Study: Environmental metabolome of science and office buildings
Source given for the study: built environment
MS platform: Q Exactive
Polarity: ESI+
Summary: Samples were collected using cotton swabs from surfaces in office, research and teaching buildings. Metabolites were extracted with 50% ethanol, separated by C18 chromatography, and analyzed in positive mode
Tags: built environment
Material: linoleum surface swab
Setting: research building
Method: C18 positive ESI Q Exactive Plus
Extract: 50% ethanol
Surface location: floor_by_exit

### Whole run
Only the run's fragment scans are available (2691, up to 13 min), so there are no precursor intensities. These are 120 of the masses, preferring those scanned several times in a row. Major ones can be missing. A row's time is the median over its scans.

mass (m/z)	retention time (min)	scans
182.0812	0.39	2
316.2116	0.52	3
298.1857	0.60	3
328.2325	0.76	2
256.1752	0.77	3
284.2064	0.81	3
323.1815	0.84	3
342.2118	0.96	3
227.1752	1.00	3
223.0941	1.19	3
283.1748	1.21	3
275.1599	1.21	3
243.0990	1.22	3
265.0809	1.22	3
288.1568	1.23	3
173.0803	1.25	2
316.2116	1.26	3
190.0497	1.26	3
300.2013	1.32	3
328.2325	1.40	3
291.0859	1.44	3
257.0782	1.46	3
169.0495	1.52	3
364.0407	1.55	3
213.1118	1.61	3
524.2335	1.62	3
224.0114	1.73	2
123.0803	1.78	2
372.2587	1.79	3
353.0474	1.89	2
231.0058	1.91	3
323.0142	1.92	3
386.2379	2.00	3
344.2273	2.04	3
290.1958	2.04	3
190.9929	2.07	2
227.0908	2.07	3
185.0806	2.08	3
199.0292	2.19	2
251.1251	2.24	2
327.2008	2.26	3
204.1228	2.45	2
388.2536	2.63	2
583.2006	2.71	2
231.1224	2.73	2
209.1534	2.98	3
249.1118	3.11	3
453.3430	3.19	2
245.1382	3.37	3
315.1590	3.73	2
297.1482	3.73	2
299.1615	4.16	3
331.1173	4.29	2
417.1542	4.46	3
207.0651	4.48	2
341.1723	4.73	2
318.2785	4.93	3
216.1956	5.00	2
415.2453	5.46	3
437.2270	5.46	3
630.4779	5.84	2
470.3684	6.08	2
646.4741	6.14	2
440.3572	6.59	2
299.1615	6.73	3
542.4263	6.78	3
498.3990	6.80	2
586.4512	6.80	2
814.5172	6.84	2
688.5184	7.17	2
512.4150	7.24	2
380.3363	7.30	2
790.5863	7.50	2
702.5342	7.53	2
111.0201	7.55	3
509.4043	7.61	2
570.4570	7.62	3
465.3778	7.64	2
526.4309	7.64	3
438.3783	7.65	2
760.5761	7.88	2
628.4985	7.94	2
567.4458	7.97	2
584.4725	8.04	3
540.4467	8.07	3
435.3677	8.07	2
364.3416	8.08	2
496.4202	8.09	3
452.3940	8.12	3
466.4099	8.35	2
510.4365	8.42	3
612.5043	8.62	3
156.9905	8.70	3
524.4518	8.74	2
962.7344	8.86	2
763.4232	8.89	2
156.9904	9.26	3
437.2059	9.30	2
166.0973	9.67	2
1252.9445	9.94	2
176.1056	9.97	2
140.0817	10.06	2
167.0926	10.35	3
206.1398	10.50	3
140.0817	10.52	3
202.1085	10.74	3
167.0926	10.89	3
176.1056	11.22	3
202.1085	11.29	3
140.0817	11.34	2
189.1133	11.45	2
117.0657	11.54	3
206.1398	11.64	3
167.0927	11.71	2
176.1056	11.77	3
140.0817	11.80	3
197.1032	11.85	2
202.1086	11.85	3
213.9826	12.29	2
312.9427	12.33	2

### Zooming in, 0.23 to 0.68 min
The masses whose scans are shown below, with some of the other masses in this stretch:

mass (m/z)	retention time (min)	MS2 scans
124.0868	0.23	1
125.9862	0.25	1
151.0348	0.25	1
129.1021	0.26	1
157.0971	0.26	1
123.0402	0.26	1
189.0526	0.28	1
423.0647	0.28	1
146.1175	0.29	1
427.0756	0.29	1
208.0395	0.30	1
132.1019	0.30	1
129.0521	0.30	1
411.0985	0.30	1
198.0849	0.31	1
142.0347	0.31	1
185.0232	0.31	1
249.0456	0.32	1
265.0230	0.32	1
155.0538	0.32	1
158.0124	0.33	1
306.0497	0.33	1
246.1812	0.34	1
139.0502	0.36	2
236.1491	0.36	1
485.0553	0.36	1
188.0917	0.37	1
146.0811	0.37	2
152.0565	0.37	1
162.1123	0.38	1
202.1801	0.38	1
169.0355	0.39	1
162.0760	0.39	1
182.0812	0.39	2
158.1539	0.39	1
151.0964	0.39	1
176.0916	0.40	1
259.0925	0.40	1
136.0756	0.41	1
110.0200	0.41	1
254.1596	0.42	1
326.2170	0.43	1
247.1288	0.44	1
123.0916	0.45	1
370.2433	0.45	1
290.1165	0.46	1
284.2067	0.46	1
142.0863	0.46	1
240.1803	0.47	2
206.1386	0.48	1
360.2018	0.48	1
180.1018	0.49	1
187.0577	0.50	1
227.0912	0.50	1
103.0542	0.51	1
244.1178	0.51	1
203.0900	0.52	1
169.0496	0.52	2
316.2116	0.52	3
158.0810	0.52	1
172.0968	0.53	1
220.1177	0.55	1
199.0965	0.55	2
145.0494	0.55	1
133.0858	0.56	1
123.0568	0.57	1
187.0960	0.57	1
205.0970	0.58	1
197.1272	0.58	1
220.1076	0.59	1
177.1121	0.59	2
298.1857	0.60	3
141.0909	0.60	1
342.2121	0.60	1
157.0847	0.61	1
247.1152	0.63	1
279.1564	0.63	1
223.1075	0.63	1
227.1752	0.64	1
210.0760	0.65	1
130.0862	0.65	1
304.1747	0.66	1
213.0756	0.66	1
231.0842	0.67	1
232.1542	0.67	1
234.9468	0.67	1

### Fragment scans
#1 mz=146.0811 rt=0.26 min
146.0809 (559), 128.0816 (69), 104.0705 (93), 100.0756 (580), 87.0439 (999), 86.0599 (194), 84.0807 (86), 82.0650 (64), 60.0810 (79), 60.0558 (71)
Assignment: Ion C6H12NO3+, likely [M+H]+ of C6H11NO3; structure open. Confidence 0.94. Class: Carboxylic acids and derivatives.
Peak formulas, by exact mass:
- 146.0809 = C6H12NO3+ (precursor)
- 104.0705 = C4H10NO2+ (loss of C2H2O)
- 100.0756 = C5H10NO+ (loss of CH2O2)
- 87.0439 = C4H7O2+ (loss of C2H5NO)
- 86.0599 = C4H8NO+ (loss of C2H4O2)
- 84.0807 = C5H10N+ (loss of CH2O3)
- 82.0650 = C5H8N+ (loss of CH2O2 + H2O)
- 60.0810 = C3H10N+ (loss of C3H2O3)
Structure candidates for C6H11NO3 [M+H]+, most likely first:
- 11% CN1CC(O)CC1C(=O)O
- 3% O=C(O)C1CCC(O)CN1
- 86% not listed

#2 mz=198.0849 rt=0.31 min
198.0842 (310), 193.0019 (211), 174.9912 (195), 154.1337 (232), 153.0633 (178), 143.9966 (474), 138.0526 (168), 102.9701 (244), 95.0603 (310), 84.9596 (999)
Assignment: Tentative composition C6H13N3NaO3+. A better scan would help confirm this. Some main peaks are unassigned, so the spectrum may be mixed.

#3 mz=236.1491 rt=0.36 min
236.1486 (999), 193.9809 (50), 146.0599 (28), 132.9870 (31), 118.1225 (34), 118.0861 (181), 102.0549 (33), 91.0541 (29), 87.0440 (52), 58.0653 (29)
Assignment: Tentative composition C10H22NO5+. A better scan would help confirm this. Confidence 0.78.
Peak formulas, by exact mass:
- 236.1486 = C10H22NO5+ (precursor)
- 118.1225 = C6H16NO+
- 118.0861 = C5H12NO2+
- 102.0549 = C4H8NO2+
- 91.0541 = C7H7+
- 87.0440 = C4H7O2+
- 58.0653 = C3H8N+

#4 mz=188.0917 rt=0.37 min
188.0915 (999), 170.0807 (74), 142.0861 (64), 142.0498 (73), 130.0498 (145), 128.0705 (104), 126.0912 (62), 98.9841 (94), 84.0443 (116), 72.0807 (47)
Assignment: Ion C8H14NO4+, likely [M+H]+ of C8H13NO4; structure open. Confidence 0.82.
Peak formulas, by exact mass:
- 188.0915 = C8H14NO4+ (precursor)
- 170.0807 = C8H12NO3+ (loss of H2O)
- 142.0861 = C7H12NO2+ (loss of CH2O2)
- 142.0498 = C6H8NO3+ (loss of C2H6O)
- 130.0498 = C5H8NO3+ (loss of C3H6O)
- 128.0705 = C6H10NO2+ (loss of C2H4O2)
- 126.0912 = C7H12NO+ (loss of CH2O3)
- 84.0443 = C4H6NO+
- 72.0807 = C4H10N+

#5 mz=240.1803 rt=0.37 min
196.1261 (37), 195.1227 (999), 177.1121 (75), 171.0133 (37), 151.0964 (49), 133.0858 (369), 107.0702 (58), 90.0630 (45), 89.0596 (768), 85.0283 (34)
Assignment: Likely 3,6,9,12-Tetraoxatetradecan-1-ol, CCOCCOCCOCCOCCO (C10H22O5, [M+NH4]+). Confidence 0.72. Class: Organooxygen compounds.
Peak formulas, by exact mass:
- 195.1227 = C8H19O5+ (loss of C2H7N)
- 177.1121 = C8H17O4+
- 151.0964 = C6H15O4+ (piece *OCCOCCOCCO)
- 107.0702 = C4H11O3+ (piece *OCCOCCO)
- 89.0596 = C4H9O2+
Structure candidates for C10H22O5 [M+NH4]+, most likely first:
- 72% 3,6,9,12-Tetraoxatetradecan-1-ol, CCOCCOCCOCCOCCO
- 28% not listed

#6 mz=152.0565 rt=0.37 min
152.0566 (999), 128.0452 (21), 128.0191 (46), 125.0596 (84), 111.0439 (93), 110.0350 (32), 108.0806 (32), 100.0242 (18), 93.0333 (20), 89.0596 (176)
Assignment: Tentative composition C5H6N5O+. A better scan would help confirm this.

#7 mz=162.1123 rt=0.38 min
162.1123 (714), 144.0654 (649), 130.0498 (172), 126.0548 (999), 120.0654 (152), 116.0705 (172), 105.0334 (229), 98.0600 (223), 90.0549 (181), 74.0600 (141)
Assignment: Tentative composition C7H16NO3+.

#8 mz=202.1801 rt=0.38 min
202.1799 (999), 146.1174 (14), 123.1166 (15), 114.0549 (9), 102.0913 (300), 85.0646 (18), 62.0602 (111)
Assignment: Likely 4-Hydroxy-1-(2-hydroxyethyl)-2,2,6,6-tetramethylpiperidine, CC1(C)CC(O)CC(C)(C)N1CCO (C11H23NO2, [M+H]+). Confidence 0.78. Class: Piperidines.
Peak formulas, by exact mass:
- 202.1799 = C11H24NO2+ (precursor)
- 146.1174 = C7H16NO2+ (loss of C4H8)
- 123.1166 = C9H15+
- 102.0913 = C5H12NO+
- 85.0646 = C5H9O+
- 62.0602 = C2H8NO+
Structure candidates for C11H23NO2 [M+H]+, most likely first:
- 78% 4-Hydroxy-1-(2-hydroxyethyl)-2,2,6,6-tetramethylpiperidine, CC1(C)CC(O)CC(C)(C)N1CCO
- 4% 1-(2-hydroxyethyl)-2,2,5,6-tetramethylpiperidin-4-ol, CC1C(O)CC(C)(C)N(CCO)C1C
- 4% 1-(2-hydroxyethyl)-2,2,5,5-tetramethylpiperidin-4-ol, CC1(C)CN(CCO)C(C)(C)CC1O
- 14% not listed

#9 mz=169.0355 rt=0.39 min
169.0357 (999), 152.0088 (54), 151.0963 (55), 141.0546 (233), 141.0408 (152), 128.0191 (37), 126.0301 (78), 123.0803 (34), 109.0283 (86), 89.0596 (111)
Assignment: Ion C5H5N4O3+, likely [M+H]+ of C5H4N4O3; structure open.

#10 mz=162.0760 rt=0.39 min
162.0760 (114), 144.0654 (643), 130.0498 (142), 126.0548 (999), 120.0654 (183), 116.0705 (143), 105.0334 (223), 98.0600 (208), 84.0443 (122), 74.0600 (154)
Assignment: Composition C6H12NO4+; not identified further. Confidence 1.00.
Peak formulas, by exact mass:
- 162.0760 = C6H12NO4+ (precursor)
- 144.0654 = C6H10NO3+ (loss of H2O)
- 130.0498 = C5H8NO3+ (loss of CH4O)
- 126.0548 = C6H8NO2+ (loss of 2 H2O)
- 120.0654 = C4H10NO3+ (loss of C2H2O)
- 116.0705 = C5H10NO2+ (loss of CH2O2)
- 98.0600 = C5H8NO+ (loss of CH2O2 + H2O)
- 84.0443 = C4H6NO+ (loss of C2H6O3)
- 74.0600 = C3H8NO+ (loss of C3H4O3)

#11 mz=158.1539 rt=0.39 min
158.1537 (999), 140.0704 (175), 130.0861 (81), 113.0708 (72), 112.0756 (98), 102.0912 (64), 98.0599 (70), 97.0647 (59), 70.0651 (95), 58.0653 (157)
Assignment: Tentative composition C9H20NO+.

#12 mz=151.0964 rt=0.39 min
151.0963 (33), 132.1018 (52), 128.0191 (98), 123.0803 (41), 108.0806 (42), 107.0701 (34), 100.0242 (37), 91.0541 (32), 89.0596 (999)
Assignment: [M+H]+ of C6H14O4; a weak lead is Triethylene glycol, OCCOCCOCCO or something close to it. Confidence 0.52. Class: Organooxygen compounds.
Peak formulas, by exact mass:
- 151.0963 = C6H15O4+ (precursor)
- 89.0596 = C4H9O2+ (loss of C2H6O2)
Structure candidates for C6H14O4 [M+H]+, most likely first:
- 46% Triethylene glycol, OCCOCCOCCO
- 54% not listed

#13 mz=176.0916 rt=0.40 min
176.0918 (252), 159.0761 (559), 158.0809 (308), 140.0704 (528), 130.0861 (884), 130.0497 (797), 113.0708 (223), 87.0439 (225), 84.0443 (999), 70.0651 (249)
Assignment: Tentatively Poly(gamma-ethyl L-glutamate), CCOC(=O)CCC(N)C(=O)O (C7H13NO4, [M+H]+). Confidence 0.54. Class: Carboxylic acids and derivatives.
Peak formulas, by exact mass:
- 176.0918 = C7H14NO4+ (precursor)
- 158.0809 = C7H12NO3+ (loss of H2O)
- 140.0704 = C7H10NO2+ (loss of 2 H2O)
- 130.0861 = C6H12NO2+ (loss of CH2O2)
- 130.0497 = C5H8NO3+ (loss of C2H6O)
- 87.0439 = C4H7O2+ (loss of C3H7NO2)
- 84.0443 = C4H6NO+ (loss of C3H8O3)
- 70.0651 = C4H8N+
Structure candidates for C7H13NO4 [M+H]+, most likely first:
- 54% Poly(gamma-ethyl L-glutamate), CCOC(=O)CCC(N)C(=O)O
- 4% 2-(ethylamino)pentanedioic acid, CCNC(CCC(=O)O)C(=O)O
- 3% 4-amino-5-ethoxy-5-oxopentanoic acid, CCOC(=O)C(N)CCC(=O)O
- 39% not listed

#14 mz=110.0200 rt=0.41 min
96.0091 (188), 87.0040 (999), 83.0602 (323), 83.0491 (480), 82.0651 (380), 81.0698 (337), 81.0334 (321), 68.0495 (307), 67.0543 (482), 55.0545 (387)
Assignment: Likely inorganic or metal-containing ion. A better scan would help confirm this. Confidence 0.89.

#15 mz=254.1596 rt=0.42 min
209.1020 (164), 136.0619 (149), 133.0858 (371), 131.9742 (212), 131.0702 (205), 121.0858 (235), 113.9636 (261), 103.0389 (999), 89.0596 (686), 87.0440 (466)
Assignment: Ion C10H24NO6+, likely [M+NH4]+ of C10H20O6; structure open. Confidence 0.87.
Peak formulas, by exact mass:
- 209.1020 = C8H17O6+ (loss of C2H7N)
- 131.0702 = C6H11O3+
- 121.0858 = C5H13O3+
- 103.0389 = C4H7O3+
- 89.0596 = C4H9O2+
- 87.0440 = C4H7O2+

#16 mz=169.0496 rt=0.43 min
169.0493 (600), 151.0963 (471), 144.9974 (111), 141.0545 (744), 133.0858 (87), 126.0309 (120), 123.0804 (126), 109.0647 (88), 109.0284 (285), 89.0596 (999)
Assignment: Ion C8H9O4+, likely [M+H]+ of C8H8O4; structure open.

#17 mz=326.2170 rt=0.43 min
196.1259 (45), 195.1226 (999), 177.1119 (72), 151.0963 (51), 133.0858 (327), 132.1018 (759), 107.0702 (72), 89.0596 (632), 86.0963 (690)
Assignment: Tentative composition C14H32NO7+. Another ion of the same compound would help confirm this. Confidence 0.88.
Peak formulas, by exact mass:
- 195.1226 = C8H19O5+
- 177.1119 = C8H17O4+
- 151.0963 = C6H15O4+
- 132.1018 = C6H14NO2+
- 107.0702 = C4H11O3+
- 89.0596 = C4H9O2+
- 86.0963 = C5H12N+

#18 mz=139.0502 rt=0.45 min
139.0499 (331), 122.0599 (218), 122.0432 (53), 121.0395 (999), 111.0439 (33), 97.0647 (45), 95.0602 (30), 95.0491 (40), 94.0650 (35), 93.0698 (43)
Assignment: Tentatively Urocanic acid, O=C(O)C=Cc1cnc[nH]1 (C6H6N2O2, [M+H]+). Confidence 0.62.
Peak formulas, by exact mass:
- 139.0499 = C6H7N2O2+ (precursor)
- 121.0395 = C6H5N2O+ (loss of H2O)
Structure candidates for C6H6N2O2 [M+H]+, most likely first:
- 62% Urocanic acid, O=C(O)C=Cc1cnc[nH]1
- 15% 2-(1H-pyrimidin-6-ylidene)acetic acid, O=C(O)C=C1C=CN=CN1
- 23% not listed

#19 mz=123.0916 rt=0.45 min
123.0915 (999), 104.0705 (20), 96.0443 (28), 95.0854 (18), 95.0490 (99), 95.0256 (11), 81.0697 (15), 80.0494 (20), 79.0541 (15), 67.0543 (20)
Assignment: Ion C7H11N2+, likely [M+H]+ of C7H10N2; structure open.

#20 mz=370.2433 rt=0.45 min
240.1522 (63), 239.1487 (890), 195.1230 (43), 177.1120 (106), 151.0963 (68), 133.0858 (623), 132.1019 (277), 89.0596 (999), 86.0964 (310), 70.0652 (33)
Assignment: Ion C16H36NO8+, likely [2M+NH4]+ of C8H16O4; structure open. Another ion of the same compound would help confirm this. Confidence 0.89.
Peak formulas, by exact mass:
- 239.1487 = C10H23O6+
- 195.1230 = C8H19O5+
- 177.1120 = C8H17O4+
- 151.0963 = C6H15O4+
- 132.1019 = C6H14NO2+
- 89.0596 = C4H9O2+
- 86.0964 = C5H12N+

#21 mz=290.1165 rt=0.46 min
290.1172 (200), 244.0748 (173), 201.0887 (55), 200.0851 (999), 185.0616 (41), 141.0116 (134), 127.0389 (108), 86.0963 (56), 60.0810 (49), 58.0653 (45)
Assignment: Neutral losses: C2H6O to 244.0748. Ranked ion formulas (unconfirmed): C11H20N3O4S+, score 0.65. Top candidate: [M+H]+ of C11H19N3O4S. Under C11H20N3O4S+: peaks explained: 244.0748 C9H14N3O3S+, 200.0851 C8H14N3OS+, 141.0116 C5H5N2OS+, 127.0389 C6H7O3+, 86.0963 C5H12N+, 60.0810 C3H10N+, 58.0653 C3H8N+. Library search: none.

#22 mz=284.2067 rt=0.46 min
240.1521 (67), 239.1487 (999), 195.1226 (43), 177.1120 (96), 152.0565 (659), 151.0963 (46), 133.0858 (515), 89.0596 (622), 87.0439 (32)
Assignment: Tentative composition C12H30NO6+. Confidence 0.58.
Peak formulas, by exact mass:
- 239.1487 = C10H23O6+ (loss of C2H7N)
- 195.1226 = C8H19O5+ (loss of C4H11NO)
- 151.0963 = C6H15O4+
- 89.0596 = C4H9O2+
Structure candidates for C12H26O6 [M+NH4]+, most likely first:
- 26% 3,6,9,12,15-Pentaoxaheptadecan-1-ol, CCOCCOCCOCCOCCOCCO
- 74% not listed

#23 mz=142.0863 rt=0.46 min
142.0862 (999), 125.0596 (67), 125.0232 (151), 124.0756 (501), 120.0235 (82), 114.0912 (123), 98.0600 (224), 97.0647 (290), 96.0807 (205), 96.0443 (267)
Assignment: Composition C7H12NO2+; not identified further. Confidence 1.00.
Peak formulas, by exact mass:
- 142.0862 = C7H12NO2+ (precursor)
- 125.0596 = C7H9O2+ (loss of NH3)
- 124.0756 = C7H10NO+ (loss of H2O)
- 114.0912 = C6H12NO+ (loss of CO)
- 98.0600 = C5H8NO+ (loss of C2H4O)
- 97.0647 = C6H9O+ (loss of CH3NO)
- 96.0807 = C6H10N+ (loss of CH2O2)
- 96.0443 = C5H6NO+ (loss of C2H6O)

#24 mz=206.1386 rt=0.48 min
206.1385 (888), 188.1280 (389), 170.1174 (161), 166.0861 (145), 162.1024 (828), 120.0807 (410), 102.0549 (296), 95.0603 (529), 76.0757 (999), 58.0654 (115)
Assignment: Composition C9H20NO4+; not identified further. Confidence 1.00. Class: Fatty Acyls.
Peak formulas, by exact mass:
- 206.1385 = C9H20NO4+ (precursor)
- 188.1280 = C9H18NO3+ (loss of H2O)
- 170.1174 = C9H16NO2+ (loss of 2 H2O)
- 120.0807 = C8H10N+
- 102.0549 = C4H8NO2+
- 76.0757 = C3H10NO+
- 58.0654 = C3H8N+

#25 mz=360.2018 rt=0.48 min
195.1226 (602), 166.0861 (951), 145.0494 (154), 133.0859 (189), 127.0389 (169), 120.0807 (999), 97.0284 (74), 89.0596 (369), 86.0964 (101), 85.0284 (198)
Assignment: Ranked ion formulas (unconfirmed): C17H30NO7+, score 0.73. Under C17H30NO7+: assigned product ions: 195.1226 C8H19O5+, 166.0861 C9H12NO2+, 145.0494 C6H9O4+, 127.0389 C6H7O3+, 97.0284 C5H5O2+, 89.0596 C4H9O2+, 85.0284 C4H5O2+. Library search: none.

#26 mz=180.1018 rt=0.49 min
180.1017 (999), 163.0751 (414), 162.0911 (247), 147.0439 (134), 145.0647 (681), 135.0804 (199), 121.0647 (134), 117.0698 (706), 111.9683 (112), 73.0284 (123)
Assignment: Composition C10H14NO2+; not identified further. Confidence 1.00.
Peak formulas, by exact mass:
- 180.1017 = C10H14NO2+ (precursor)
- 163.0751 = C10H11O2+ (loss of NH3)
- 162.0911 = C10H12NO+ (loss of H2O)
- 145.0647 = C10H9O+ (loss of H2O + NH3)
- 135.0804 = C9H11O+ (loss of CH3NO)
- 121.0647 = C8H9O+ (loss of C2H5NO)
- 117.0698 = C9H9+ (loss of CH5NO2)
- 73.0284 = C3H5O2+

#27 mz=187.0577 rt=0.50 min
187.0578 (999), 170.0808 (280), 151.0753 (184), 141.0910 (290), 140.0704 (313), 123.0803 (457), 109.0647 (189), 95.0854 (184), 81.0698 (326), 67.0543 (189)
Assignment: Formula: undetermined. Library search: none.

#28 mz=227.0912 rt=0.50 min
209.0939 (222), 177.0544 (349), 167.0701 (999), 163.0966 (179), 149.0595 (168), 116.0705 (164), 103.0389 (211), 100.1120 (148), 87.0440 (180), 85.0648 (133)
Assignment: Neutral losses: C2H4O2 to 167.0701. Low-mass fragments fit 163.0966 C7H15O4+, 116.0705 C5H10NO2+, 103.0389 C4H7O3+, 87.0440 C4H7O2+, 85.0648 C5H9O+. Formula: undetermined. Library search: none.

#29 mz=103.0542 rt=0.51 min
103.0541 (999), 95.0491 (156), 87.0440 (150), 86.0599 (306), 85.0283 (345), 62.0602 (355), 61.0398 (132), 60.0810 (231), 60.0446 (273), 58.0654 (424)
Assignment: Tentative composition C8H7+. The call may need more than this one scan. Some main peaks are unassigned, so the spectrum may be mixed.

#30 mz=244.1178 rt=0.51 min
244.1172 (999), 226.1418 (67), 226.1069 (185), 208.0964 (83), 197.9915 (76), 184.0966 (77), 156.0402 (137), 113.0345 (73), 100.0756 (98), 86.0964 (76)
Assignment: Tentative composition C11H18NO5+. Confidence 0.88.
Peak formulas, by exact mass:
- 244.1172 = C11H18NO5+ (precursor)
- 226.1069 = C11H16NO4+ (loss of H2O)
- 208.0964 = C11H14NO3+ (loss of 2 H2O)
- 184.0966 = C9H14NO3+ (loss of C2H4O2)
- 100.0756 = C5H10NO+
- 86.0964 = C5H12N+

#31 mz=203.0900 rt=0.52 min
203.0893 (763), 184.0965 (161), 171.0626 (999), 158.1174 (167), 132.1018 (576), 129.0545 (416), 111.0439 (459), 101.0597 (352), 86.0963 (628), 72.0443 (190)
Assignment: Low-mass fragments fit 129.0545 C6H9O3+, 111.0439 C6H7O2+, 101.0597 C5H9O2+, 72.0443 C3H6NO+. Formula: undetermined. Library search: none.

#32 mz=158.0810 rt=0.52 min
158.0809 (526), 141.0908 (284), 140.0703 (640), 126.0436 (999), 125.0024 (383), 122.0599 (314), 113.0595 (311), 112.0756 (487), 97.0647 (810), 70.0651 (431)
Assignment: Composition C7H12NO3+; not identified further. Confidence 1.00.
Peak formulas, by exact mass:
- 158.0809 = C7H12NO3+ (precursor)
- 140.0703 = C7H10NO2+ (loss of H2O)
- 122.0599 = C7H8NO+ (loss of 2 H2O)
- 113.0595 = C6H9O2+ (loss of CH3NO)
- 112.0756 = C6H10NO+ (loss of CH2O2)
- 97.0647 = C6H9O+ (loss of CH3NO2)
- 70.0651 = C4H8N+ (loss of C3H4O3)
Structure candidates, most likely first:
- 32% Paramethadione, CCC1(C)OC(=O)N(C)C1=O as [M+H]+
- 5% 6-amino-4-methyl-6-oxohex-4-enoic acid, CC(=CC(N)=O)CCC(=O)O as [M+H]+
- 5% 2-aminoheptanedioic acid, NC(CCCCC(=O)O)C(=O)O as [M+H-H2O]+
- 58% not listed

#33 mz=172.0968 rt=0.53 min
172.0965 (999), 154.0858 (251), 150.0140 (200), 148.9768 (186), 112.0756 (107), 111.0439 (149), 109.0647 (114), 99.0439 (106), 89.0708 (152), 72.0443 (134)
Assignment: Composition C8H14NO3+; not identified further. Confidence 0.94.
Peak formulas, by exact mass:
- 172.0965 = C8H14NO3+ (precursor)
- 154.0858 = C8H12NO2+ (loss of H2O)
- 111.0439 = C6H7O2+ (loss of C2H7NO)
- 109.0647 = C7H9O+ (loss of CH5NO2)
- 99.0439 = C5H7O2+ (loss of C3H7NO)

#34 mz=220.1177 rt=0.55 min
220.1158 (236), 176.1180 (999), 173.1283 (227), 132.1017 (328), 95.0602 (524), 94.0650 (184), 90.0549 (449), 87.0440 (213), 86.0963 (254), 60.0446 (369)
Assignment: Composition C9H18NO5+; not identified further. A better scan would help confirm this. Confidence 0.98.
Peak formulas, by exact mass:
- 220.1158 = C9H18NO5+ (precursor)
- 132.1017 = C6H14NO2+ (loss of C3H4O3)
- 94.0650 = C6H8N+
- 90.0549 = C3H8NO2+
- 87.0440 = C4H7O2+
- 86.0963 = C5H12N+
- 60.0446 = C2H6NO+

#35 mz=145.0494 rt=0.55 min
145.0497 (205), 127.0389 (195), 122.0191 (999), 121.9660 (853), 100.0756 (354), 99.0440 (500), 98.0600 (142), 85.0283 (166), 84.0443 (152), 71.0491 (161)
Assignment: Composition C6H9O4+; not identified further. Some main peaks are unassigned, so the spectrum may be mixed.

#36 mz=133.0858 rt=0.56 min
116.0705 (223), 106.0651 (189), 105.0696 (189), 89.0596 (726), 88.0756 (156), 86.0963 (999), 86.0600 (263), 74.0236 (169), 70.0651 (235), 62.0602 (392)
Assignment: Low-mass fragments fit 89.0596 C4H9O2+, 88.0756 C4H10NO+, 86.0600 C4H8NO+, 74.0236 C2H4NO2+, 70.0651 C4H8N+, 62.0602 C2H8NO+. Formula: undetermined. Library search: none.

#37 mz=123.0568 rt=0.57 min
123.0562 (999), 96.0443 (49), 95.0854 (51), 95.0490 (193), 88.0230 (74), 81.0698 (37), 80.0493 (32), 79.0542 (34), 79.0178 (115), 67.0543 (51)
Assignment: Low-mass fragments fit 96.0443 C5H6NO+, 95.0490 C6H7O+, 80.0493 C5H6N+, 79.0542 C6H7+, 79.0178 C5H3O+, 67.0543 C5H7+. Formula: undetermined. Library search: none.

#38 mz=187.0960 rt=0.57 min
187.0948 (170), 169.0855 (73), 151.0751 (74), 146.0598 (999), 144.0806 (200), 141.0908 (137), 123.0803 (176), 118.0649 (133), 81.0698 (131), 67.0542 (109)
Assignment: Ion C9H15O4+, likely [M+H]+ of C9H14O4; structure open. Some main peaks are unassigned, so the spectrum may be mixed.

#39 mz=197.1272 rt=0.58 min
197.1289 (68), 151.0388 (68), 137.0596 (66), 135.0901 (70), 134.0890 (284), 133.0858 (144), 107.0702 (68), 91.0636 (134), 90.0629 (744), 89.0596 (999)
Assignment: Low-mass fragments fit 137.0596 C8H9O2+, 89.0596 C4H9O2+. Formula: undetermined. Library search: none.

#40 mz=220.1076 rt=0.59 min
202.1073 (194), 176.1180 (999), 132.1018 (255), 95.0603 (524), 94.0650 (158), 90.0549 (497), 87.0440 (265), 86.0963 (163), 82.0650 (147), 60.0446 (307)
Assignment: Ion C11H14N3O2+, likely [M+H]+ of C11H13N3O2; structure open. A better scan would help confirm this. Confidence 0.87.
Peak formulas, by exact mass:
- 176.1180 = C10H14N3+ (loss of CO2)
- 95.0603 = C5H7N2+
- 94.0650 = C6H8N+
- 90.0549 = C3H8NO2+
- 87.0440 = C4H7O2+
- 82.0650 = C5H8N+
- 60.0446 = C2H6NO+

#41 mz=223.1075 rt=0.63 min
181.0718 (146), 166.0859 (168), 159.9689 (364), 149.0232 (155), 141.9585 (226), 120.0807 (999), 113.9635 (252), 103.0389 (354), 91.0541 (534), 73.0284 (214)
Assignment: Ion C11H15N2O3+, likely [M+H]+ of C11H14N2O3; structure open. Confidence 0.91. Class: Carboxylic acids and derivatives.
Peak formulas, by exact mass:
- 166.0859 = C9H12NO2+ (loss of C2H3NO)
- 149.0232 = C8H5O3+ (loss of C3H10N2)
- 120.0807 = C8H10N+
- 103.0389 = C4H7O3+
- 91.0541 = C7H7+
- 73.0284 = C3H5O2+
Structure candidates for C11H14N2O3 [M+H]+, most likely first:
- 28% Glycyl-phenylalanine, NCC(=O)NC(Cc1ccccc1)C(=O)O
- 4% 2-(methylcarbamoylamino)-3-phenylpropanoic acid, CNC(=O)NC(Cc1ccccc1)C(=O)O
- 68% not listed

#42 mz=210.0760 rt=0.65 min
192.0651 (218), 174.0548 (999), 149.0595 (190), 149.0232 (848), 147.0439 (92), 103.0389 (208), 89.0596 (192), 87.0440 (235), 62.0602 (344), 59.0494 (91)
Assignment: Composition C10H12NO4+; not identified further. Confidence 1.00.
Peak formulas, by exact mass:
- 192.0651 = C10H10NO3+ (loss of H2O)
- 174.0548 = C10H8NO2+ (loss of 2 H2O)
- 149.0595 = C9H9O2+ (loss of CH3NO2)
- 149.0232 = C8H5O3+ (loss of C2H7NO)
- 147.0439 = C9H7O2+ (loss of CH5NO2)
- 103.0389 = C4H7O3+
- 89.0596 = C4H9O2+
- 87.0440 = C4H7O2+
- 62.0602 = C2H8NO+
- 59.0494 = C3H7O+

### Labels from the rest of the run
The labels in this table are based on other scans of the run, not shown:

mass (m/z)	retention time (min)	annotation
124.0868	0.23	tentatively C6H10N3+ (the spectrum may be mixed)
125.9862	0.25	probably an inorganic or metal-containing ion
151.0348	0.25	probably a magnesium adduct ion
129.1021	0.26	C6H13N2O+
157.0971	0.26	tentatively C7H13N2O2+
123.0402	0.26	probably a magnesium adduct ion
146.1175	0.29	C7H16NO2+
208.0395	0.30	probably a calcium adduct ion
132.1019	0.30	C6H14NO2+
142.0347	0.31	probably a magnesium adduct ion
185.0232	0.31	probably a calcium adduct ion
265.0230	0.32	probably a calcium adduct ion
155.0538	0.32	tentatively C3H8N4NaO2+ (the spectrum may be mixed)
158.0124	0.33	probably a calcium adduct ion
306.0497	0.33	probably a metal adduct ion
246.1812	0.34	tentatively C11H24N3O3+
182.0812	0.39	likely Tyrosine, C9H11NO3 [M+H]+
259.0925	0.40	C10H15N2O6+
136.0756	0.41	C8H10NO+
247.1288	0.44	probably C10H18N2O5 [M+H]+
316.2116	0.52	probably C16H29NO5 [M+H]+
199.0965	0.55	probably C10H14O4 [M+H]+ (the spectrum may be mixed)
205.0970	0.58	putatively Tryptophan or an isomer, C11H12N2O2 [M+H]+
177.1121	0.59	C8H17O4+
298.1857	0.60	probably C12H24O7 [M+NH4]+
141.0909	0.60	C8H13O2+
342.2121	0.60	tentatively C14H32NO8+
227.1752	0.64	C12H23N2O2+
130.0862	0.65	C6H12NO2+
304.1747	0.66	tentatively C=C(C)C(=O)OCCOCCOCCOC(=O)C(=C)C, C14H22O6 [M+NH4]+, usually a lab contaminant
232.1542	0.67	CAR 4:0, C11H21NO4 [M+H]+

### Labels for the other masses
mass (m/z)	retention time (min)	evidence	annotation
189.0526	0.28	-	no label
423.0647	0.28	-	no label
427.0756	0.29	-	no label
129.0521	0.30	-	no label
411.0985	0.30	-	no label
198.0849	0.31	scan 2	tentatively C6H13N3NaO3+ (the spectrum may be mixed)
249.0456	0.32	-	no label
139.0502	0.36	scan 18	tentatively Urocanic acid, C6H6N2O2 [M+H]+
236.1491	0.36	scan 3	tentatively C10H22NO5+
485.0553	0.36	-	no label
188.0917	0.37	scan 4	probably C8H13NO4 [M+H]+
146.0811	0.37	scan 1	probably C6H11NO3 [M+H]+
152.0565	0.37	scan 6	tentatively C5H6N5O+
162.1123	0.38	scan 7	tentatively C7H16NO3+
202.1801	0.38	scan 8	likely 4-Hydroxy-1-(2-hydroxyethyl)-2,2,6,6-tetramethylpiperidine, C11H23NO2 [M+H]+, usually a lab contaminant
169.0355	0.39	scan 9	probably C5H4N4O3 [M+H]+
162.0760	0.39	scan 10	C6H12NO4+
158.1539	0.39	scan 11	tentatively C9H20NO+
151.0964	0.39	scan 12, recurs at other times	tentatively Triethylene glycol or an isomer, C6H14O4 [M+H]+, usually a lab contaminant (perhaps background, or a peak's tail)
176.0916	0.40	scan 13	tentatively Poly(gamma-ethyl L-glutamate), C7H13NO4 [M+H]+
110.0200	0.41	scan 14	probably an inorganic or metal-containing ion
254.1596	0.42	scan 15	probably C10H20O6 [M+NH4]+
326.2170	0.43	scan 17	tentatively C14H32NO7+
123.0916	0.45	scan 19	probably C7H10N2 [M+H]+
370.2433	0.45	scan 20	probably C8H16O4 [2M+NH4]+
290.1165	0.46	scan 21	no label
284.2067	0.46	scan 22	tentatively C12H30NO6+, in a PEG-type series, so probably a contaminant
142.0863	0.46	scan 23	C7H12NO2+
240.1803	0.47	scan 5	likely 3,6,9,12-Tetraoxatetradecan-1-ol, C10H22O5 [M+NH4]+, usually a lab contaminant
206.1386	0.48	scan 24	C9H20NO4+
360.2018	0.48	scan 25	no label
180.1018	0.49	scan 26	C10H14NO2+
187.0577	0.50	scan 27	no label
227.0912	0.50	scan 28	no label
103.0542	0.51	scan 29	tentatively C8H7+ (the spectrum may be mixed)
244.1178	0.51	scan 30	tentatively C11H18NO5+
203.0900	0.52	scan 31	no label
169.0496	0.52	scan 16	probably C8H8O4 [M+H]+
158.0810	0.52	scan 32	C7H12NO3+
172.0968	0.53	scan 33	C8H14NO3+
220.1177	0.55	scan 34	probably C9H18NO5+
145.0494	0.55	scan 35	probably C6H9O4+ (the spectrum may be mixed)
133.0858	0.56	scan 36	no label
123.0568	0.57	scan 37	no label
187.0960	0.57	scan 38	probably C9H14O4 [M+H]+ (the spectrum may be mixed)
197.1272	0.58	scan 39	no label
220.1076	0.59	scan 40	probably C11H13N3O2 [M+H]+
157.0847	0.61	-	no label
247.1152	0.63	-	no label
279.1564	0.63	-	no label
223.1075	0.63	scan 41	probably C11H14N2O3 [M+H]+
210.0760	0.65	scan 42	C10H12NO4+
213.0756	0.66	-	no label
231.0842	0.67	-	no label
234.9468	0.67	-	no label